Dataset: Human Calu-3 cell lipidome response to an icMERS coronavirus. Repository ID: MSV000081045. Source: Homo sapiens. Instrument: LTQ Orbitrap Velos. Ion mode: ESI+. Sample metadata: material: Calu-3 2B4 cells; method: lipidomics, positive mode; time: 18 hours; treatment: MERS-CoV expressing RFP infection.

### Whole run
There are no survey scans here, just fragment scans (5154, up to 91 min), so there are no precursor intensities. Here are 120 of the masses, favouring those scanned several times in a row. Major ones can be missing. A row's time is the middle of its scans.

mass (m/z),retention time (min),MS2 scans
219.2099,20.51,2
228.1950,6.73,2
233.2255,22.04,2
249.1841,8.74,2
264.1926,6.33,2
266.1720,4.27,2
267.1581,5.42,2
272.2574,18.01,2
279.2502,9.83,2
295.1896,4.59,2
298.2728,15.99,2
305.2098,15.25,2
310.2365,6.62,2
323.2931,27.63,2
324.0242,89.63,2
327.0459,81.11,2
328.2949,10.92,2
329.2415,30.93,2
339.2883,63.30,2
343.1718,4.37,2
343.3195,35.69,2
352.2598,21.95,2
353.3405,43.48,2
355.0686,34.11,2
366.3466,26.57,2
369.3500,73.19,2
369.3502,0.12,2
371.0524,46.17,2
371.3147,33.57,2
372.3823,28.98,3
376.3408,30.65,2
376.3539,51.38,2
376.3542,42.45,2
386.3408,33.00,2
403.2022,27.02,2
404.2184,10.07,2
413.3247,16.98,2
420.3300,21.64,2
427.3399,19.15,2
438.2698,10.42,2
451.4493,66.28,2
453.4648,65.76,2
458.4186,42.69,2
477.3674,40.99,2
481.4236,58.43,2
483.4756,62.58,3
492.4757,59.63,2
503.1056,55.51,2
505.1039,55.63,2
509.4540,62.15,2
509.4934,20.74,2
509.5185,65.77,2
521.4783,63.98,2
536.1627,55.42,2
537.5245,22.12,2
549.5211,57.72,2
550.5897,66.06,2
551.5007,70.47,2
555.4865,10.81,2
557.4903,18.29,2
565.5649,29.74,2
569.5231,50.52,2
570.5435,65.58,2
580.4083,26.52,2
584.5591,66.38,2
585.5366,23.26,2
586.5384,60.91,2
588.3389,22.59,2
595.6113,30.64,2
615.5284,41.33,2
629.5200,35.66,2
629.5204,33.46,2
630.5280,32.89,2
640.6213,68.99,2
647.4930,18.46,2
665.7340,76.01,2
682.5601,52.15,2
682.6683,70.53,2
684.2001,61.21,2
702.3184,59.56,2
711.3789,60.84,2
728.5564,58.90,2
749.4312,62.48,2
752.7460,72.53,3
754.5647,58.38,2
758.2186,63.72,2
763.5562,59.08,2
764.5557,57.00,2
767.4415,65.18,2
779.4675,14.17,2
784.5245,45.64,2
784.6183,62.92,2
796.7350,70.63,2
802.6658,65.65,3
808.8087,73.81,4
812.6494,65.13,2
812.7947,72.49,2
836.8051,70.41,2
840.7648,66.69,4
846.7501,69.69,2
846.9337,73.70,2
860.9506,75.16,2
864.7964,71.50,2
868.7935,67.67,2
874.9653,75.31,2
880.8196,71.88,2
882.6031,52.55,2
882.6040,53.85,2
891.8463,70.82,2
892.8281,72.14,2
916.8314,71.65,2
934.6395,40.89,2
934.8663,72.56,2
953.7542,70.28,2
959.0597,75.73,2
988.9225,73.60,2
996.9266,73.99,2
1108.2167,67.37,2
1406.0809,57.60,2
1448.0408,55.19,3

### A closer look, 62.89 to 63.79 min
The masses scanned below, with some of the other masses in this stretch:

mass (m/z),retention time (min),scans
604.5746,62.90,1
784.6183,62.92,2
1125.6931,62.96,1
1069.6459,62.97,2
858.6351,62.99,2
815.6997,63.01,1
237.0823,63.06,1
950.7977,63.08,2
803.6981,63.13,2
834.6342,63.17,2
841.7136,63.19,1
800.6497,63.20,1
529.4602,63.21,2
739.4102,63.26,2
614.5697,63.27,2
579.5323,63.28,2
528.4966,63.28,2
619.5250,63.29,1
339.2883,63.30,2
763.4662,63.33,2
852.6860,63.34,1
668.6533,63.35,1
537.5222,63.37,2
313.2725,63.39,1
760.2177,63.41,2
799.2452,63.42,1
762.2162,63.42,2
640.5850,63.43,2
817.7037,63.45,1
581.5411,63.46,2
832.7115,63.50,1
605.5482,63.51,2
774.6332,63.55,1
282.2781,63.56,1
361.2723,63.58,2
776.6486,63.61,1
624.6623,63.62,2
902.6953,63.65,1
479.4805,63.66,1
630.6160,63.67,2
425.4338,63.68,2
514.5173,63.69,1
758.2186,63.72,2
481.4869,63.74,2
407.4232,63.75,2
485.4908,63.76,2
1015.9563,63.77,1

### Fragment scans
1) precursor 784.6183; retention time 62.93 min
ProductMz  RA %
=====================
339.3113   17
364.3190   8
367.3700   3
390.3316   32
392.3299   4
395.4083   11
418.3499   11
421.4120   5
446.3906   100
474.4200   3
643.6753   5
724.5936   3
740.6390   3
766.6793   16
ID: [M+H]+ of PE O-40:3, C45H86NO7P. A better scan would help confirm this.

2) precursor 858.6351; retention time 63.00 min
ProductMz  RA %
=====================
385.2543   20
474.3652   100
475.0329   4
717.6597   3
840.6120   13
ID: Ion formula probably C51H89NO7P+. A better scan would help confirm this.

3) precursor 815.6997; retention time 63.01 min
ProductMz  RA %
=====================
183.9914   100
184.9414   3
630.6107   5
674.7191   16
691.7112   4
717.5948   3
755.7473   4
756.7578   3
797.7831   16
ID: Tentatively the lipid SM 42:1;O2 (C47H95N2O6P, [M+H]+).
Peaks:
  183.9914 = C7H5O4P+•
  674.7191 = C46H92NO+ (CH4NO5P lost)

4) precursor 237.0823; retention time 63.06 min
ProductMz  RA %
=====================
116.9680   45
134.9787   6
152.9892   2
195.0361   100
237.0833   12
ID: Likely inorganic or metal-containing ion.

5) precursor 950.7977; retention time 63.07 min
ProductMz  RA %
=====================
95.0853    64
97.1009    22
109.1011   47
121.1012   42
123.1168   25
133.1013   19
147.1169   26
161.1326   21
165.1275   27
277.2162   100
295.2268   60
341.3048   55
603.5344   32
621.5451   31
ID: Ion formula probably C57H108NO9+.
Peaks:
  95.0853 = C7H11+
  97.1009 = C7H13+
  109.1011 = C8H13+
  121.1012 = C9H13+
  123.1168 = C9H15+
  133.1013 = C10H13+
  147.1169 = C11H15+
  161.1326 = C12H17+
  165.1275 = C11H17O+
  277.2162 = C18H29O2+
  295.2268 = C18H31O3+
  341.3048 = C21H41O3+
  603.5344 = C39H71O4+
  621.5451 = C39H73O5+

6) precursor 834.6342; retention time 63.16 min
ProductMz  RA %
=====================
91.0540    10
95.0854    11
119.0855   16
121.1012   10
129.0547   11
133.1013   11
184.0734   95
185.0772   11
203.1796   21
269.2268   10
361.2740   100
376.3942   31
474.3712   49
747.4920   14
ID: Composition C49H89NO7P+; not identified further.
Peaks:
  91.0540 = C7H7+
  95.0854 = C7H11+
  119.0855 = C9H11+
  121.1012 = C9H13+
  129.0547 = C6H9O3+
  133.1013 = C10H13+
  184.0734 = C5H15NO4P+
  203.1796 = C15H23+
  269.2268 = C20H29+
  361.2740 = C23H37O3+
  376.3942 = C26H50N+
  474.3712 = C26H53NO4P+

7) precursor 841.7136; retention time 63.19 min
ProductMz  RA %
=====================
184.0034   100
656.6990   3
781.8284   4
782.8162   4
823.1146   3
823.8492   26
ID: Ion formula probably C49H98N2O6P+. Another ion of the same compound would help confirm this.

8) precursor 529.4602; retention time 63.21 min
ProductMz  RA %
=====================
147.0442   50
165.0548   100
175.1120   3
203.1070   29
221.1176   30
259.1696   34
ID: [M+H]+ of C35H60O3; a weak lead is CCCCCCCCCCCCCCCCCCOC(=O)C=Cc1cc(C(C)(C)C)c(O)c(C(C)(C)C)c1 or something close to it.
Peaks:
  147.0442 = C9H7O2+
  165.0548 = C9H9O3+
  203.1070 = C13H15O2+
  221.1176 = C13H17O3+
  259.1696 = C17H23O2+

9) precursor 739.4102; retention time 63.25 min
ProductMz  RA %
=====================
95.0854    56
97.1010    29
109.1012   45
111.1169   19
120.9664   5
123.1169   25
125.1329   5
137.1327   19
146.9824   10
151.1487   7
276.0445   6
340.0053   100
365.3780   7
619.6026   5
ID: Low-mass fragments fit 151.1487 C11H19+, 137.1327 C10H17+, 123.1169 C9H15+, 111.1169 C8H15+, 109.1012 C8H13+, 97.1010 C7H13+, 95.0854 C7H11+.

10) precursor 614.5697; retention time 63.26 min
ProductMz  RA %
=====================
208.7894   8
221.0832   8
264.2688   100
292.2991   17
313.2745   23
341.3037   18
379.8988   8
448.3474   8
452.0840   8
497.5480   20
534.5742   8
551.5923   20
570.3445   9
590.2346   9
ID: Ion formula probably C37H76NO5+.
Peaks:
  264.2688 = C18H34N+
  292.2991 = C20H38N+
  313.2745 = C19H37O3+
  341.3037 = C21H41O3+

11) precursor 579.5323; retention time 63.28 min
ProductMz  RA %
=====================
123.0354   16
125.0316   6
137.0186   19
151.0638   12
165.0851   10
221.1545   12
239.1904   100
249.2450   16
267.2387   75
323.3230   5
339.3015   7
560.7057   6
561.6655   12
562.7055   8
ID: Ion formula probably C37H71O4+. A better scan would help confirm this.

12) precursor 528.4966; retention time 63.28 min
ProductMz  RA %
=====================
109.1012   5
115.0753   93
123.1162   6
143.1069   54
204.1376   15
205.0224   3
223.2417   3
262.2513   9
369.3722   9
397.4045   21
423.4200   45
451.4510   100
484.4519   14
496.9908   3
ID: Ion formula probably C32H66NO4+.
Peaks:
  109.1012 = C8H13+
  115.0753 = C6H11O2+
  123.1162 = C9H15+
  143.1069 = C8H15O2+
  369.3722 = C24H49O2+ (C8H17NO2 lost)
  397.4045 = C26H53O2+ (C6H13NO2 lost)
  423.4200 = C28H55O2+ (C4H11NO2 lost)
  451.4510 = C30H59O2+ (C2H7NO2 lost)

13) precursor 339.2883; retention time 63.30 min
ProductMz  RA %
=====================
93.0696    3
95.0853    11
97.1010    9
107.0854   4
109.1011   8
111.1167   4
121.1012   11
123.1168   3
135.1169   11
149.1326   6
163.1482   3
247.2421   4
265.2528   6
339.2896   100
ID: Likely formula C21H40O4 ([M+H-H2O]+, ion C21H39O3+).
Peaks:
  93.0696 = C7H9+
  95.0853 = C7H11+
  97.1010 = C7H13+
  107.0854 = C8H11+
  109.1011 = C8H13+
  111.1167 = C8H15+
  121.1012 = C9H13+
  123.1168 = C9H15+
  135.1169 = C10H15+
  149.1326 = C11H17+ (C10H22O3 lost)
  163.1482 = C12H19+ (C9H20O3 lost)
  247.2421 = C18H31+ (C3H8O3 lost)
  265.2528 = C18H33O+ (C3H6O2 lost)
  339.2896 = C21H39O3+ (precursor)

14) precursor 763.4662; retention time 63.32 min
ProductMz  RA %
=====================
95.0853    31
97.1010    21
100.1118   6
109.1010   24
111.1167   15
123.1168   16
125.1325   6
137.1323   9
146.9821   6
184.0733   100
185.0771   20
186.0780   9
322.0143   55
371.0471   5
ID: Low-mass fragments fit 137.1323 C10H17+, 125.1325 C9H17+, 123.1168 C9H15+, 111.1167 C8H15+, 109.1010 C8H13+, 100.1118 C6H14N+, 97.1010 C7H13+, 95.0853 C7H11+.

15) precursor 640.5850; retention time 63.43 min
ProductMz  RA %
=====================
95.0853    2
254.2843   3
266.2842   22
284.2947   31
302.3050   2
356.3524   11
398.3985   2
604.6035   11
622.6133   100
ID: Composition C39H78NO5+; not identified further. Much of the strong signal is not assigned to this ion.

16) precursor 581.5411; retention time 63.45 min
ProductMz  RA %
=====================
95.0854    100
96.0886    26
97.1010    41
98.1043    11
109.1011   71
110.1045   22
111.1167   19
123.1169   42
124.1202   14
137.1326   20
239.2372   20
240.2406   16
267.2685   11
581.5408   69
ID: Low-mass fragments fit 137.1326 C10H17+, 123.1169 C9H15+, 111.1167 C8H15+, 109.1011 C8H13+, 97.1010 C7H13+, 95.0854 C7H11+.

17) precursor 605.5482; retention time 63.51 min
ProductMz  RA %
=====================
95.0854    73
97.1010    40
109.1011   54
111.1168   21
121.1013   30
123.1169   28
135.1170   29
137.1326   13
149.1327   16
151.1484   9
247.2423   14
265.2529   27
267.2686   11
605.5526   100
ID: Likely formula C39H74O5 ([M+H-H2O]+, ion C39H73O4+). Likely class: Glycerolipids.
Peaks:
  95.0854 = C7H11+
  97.1010 = C7H13+
  109.1011 = C8H13+
  111.1168 = C8H15+
  121.1013 = C9H13+
  123.1169 = C9H15+
  135.1170 = C10H15+
  137.1326 = C10H17+
  149.1327 = C11H17+
  151.1484 = C11H19+
  247.2423 = C18H31+
  265.2529 = C18H33O+
  267.2686 = C18H35O+
  605.5526 = C39H73O4+ (precursor)

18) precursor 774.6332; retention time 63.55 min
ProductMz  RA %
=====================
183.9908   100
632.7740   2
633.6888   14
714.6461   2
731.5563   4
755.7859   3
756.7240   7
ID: Ion formula probably C44H89NO7P+.

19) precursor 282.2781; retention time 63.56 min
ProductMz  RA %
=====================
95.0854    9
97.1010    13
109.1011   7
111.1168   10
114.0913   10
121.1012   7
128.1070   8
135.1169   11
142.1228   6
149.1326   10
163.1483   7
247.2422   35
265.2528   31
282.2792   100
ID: FA 18:1 amide, C18H35NO, [M+H]+ (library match).
Peaks:
  95.0854 = C7H11+ (C11H25NO lost)
  97.1010 = C7H13+ (C11H23NO lost)
  109.1011 = C8H13+ (C10H23NO lost)
  111.1168 = C8H15+ (C10H21NO lost)
  114.0913 = C6H12NO+ (C12H24 lost)
  121.1012 = C9H13+
  128.1070 = C7H14NO+ (C11H22 lost)
  135.1169 = C10H15+
  142.1228 = C8H16NO+ (C10H20 lost)
  149.1326 = C11H17+
  247.2422 = C18H31+ (H2O + NH3 lost)
  265.2528 = C18H33O+ (NH3 lost)
  282.2792 = C18H36NO+ (precursor)

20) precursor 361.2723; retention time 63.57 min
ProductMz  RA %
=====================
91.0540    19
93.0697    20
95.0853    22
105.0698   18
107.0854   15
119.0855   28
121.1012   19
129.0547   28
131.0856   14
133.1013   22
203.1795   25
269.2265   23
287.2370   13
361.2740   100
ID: Composition C23H37O3+; not identified further.
Peaks:
  91.0540 = C7H7+
  93.0697 = C7H9+
  95.0853 = C7H11+
  105.0698 = C8H9+
  107.0854 = C8H11+
  119.0855 = C9H11+
  121.1012 = C9H13+
  129.0547 = C6H9O3+
  131.0856 = C10H11+
  133.1013 = C10H13+
  203.1795 = C15H23+ (C8H14O3 lost)
  269.2265 = C20H29+ (C3H8O3 lost)
  287.2370 = C20H31O+ (C3H6O2 lost)
  361.2740 = C23H37O3+ (precursor)

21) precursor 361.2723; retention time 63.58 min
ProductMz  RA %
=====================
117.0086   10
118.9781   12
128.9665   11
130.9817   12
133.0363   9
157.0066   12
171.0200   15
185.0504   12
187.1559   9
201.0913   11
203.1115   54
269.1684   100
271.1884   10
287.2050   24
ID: Ion formula probably C23H37O3+. Much of the strong signal is not assigned to this ion.

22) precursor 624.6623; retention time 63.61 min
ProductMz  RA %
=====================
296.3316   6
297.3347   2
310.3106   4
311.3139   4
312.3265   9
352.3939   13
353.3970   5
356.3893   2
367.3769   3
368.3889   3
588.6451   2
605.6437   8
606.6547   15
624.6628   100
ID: Likely formula C41H85NO2 ([M+H]+, ion C41H86NO2+).
Peaks:
  296.3316 = C20H42N+
  310.3106 = C20H40NO+
  312.3265 = C20H42NO+
  352.3939 = C24H50N+
  356.3893 = C23H50NO+
  368.3889 = C24H50NO+
  588.6451 = C41H82N+ (2 H2O lost)
  606.6547 = C41H84NO+ (H2O lost)
  624.6628 = C41H86NO2+ (precursor)

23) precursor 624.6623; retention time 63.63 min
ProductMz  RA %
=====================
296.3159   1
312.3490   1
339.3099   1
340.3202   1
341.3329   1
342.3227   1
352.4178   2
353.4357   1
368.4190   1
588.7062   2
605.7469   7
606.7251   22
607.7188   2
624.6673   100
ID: Ion formula probably C41H86NO2+. A better scan would help confirm this.

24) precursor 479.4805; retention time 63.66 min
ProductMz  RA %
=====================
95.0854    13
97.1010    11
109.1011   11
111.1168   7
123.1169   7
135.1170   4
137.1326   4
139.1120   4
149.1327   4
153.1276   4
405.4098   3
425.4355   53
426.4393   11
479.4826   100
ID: Ion formula probably C32H63O2+.
Peaks:
  95.0854 = C7H11+
  97.1010 = C7H13+
  109.1011 = C8H13+
  111.1168 = C8H15+
  123.1169 = C9H15+
  135.1170 = C10H15+
  137.1326 = C10H17+
  139.1120 = C9H15O+
  149.1327 = C11H17+
  153.1276 = C10H17O+
  405.4098 = C28H53O+ (C4H10O lost)
  425.4355 = C28H57O2+ (C4H6 lost)
  479.4826 = C32H63O2+ (precursor)

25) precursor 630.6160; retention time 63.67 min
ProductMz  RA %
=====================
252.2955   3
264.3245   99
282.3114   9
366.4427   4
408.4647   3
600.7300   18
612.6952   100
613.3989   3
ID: Composition C42H80NO2+; not identified further. A better scan would help confirm this. Much of the strong signal is not assigned to this ion.

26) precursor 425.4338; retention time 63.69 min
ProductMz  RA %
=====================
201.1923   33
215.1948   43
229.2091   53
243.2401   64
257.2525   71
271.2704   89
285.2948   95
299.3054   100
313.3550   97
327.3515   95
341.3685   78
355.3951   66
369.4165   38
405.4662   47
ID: Ion formula probably C28H57O2+. Much of the strong signal is not assigned to this ion.

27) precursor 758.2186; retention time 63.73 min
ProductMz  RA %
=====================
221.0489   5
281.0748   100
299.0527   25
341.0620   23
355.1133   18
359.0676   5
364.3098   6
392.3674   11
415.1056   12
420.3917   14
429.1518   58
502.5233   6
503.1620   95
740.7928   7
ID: Likely siloxane background ion. A better scan would help confirm this.

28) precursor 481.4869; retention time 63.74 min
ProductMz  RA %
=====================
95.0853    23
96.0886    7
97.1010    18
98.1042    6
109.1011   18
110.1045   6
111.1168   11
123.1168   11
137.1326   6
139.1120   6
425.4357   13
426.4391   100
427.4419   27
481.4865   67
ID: Ion formula probably C32H63O2+. The selected precursor is its M+2 isotope peak.

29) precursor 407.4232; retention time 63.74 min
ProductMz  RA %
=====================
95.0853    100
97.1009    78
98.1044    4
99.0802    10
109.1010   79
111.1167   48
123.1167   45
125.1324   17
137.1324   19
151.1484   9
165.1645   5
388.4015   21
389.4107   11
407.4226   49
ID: Likely formula C28H54O ([M+H]+, ion C28H55O+).
Peaks:
  95.0853 = C7H11+
  97.1009 = C7H13+
  99.0802 = C6H11O+
  109.1010 = C8H13+
  111.1167 = C8H15+
  123.1167 = C9H15+
  125.1324 = C9H17+
  137.1324 = C10H17+
  151.1484 = C11H19+
  165.1645 = C12H21+
  407.4226 = C28H55O+ (precursor)

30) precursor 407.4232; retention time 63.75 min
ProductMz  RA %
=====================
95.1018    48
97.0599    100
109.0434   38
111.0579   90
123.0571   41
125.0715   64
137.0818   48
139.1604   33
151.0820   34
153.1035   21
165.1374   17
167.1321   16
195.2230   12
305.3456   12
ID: Composition C28H55O+; not identified further. A better scan would help confirm this. Much of the strong signal is not assigned to this ion.

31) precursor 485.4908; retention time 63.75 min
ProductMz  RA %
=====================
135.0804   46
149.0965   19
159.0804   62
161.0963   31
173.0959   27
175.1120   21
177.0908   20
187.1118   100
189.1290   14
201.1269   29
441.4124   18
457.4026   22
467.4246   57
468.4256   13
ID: Low-mass fragments fit 149.0965 C10H13O+, 135.0804 C9H11O+.

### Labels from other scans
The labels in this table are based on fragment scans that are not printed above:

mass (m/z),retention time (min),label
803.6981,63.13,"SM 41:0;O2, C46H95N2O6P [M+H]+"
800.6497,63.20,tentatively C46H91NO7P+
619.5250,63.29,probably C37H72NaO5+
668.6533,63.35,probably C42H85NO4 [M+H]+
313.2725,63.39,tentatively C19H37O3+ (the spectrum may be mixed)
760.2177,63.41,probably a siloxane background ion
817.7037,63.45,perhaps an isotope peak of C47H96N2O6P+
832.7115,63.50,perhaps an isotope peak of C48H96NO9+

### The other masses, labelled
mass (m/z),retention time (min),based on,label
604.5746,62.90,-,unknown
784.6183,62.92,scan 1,"likely PE O-40:3, C45H86NO7P [M+H]+"
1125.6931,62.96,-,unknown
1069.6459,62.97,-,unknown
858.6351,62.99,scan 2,tentatively C51H89NO7P+
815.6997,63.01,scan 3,"tentatively SM 42:1;O2, C47H95N2O6P [M+H]+"
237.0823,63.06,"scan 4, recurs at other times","probably an inorganic or metal-containing ion (perhaps background, or a peak's tail)"
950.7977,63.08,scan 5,tentatively C57H108NO9+
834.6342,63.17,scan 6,C49H89NO7P+
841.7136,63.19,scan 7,tentatively C49H98N2O6P+
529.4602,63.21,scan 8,"tentatively CCCCCCCCCCCCCCCCCCOC(=O)C=Cc1cc(C(C)(C)C)c(O)c(C(C)(C)C)c1 or an isomer, C35H60O3 [M+H]+, usually a lab contaminant"
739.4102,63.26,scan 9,unknown
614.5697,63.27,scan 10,tentatively C37H76NO5+
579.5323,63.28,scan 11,tentatively C37H71O4+
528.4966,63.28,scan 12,tentatively C32H66NO4+
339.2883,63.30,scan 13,probably C21H40O4 [M+H-H2O]+
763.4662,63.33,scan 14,unknown
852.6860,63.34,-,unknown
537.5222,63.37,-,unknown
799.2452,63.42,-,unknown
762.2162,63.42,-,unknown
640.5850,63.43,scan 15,probably C39H78NO5+ (the spectrum may be mixed)
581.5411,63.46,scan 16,unknown
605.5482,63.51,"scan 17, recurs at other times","probably C39H74O5 [M+H-H2O]+ (perhaps background, or a peak's tail)"
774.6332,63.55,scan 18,tentatively C44H89NO7P+
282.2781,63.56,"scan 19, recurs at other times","putatively FA 18:1 amide, C18H35NO [M+H]+, usually a lab contaminant (perhaps background, or a peak's tail)"
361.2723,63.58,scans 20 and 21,C23H37O3+
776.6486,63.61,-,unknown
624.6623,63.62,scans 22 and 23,probably C41H85NO2 [M+H]+
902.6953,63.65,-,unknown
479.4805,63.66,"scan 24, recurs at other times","tentatively C32H63O2+ (perhaps background, or a peak's tail)"
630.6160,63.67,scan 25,probably C42H80NO2+ (the spectrum may be mixed)
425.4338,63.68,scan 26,tentatively C28H57O2+ (the spectrum may be mixed)
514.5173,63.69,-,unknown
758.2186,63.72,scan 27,probably a siloxane background ion
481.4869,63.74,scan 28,perhaps an isotope peak of C32H63O2+
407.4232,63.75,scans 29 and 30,probably C28H54O [M+H]+
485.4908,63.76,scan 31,unknown
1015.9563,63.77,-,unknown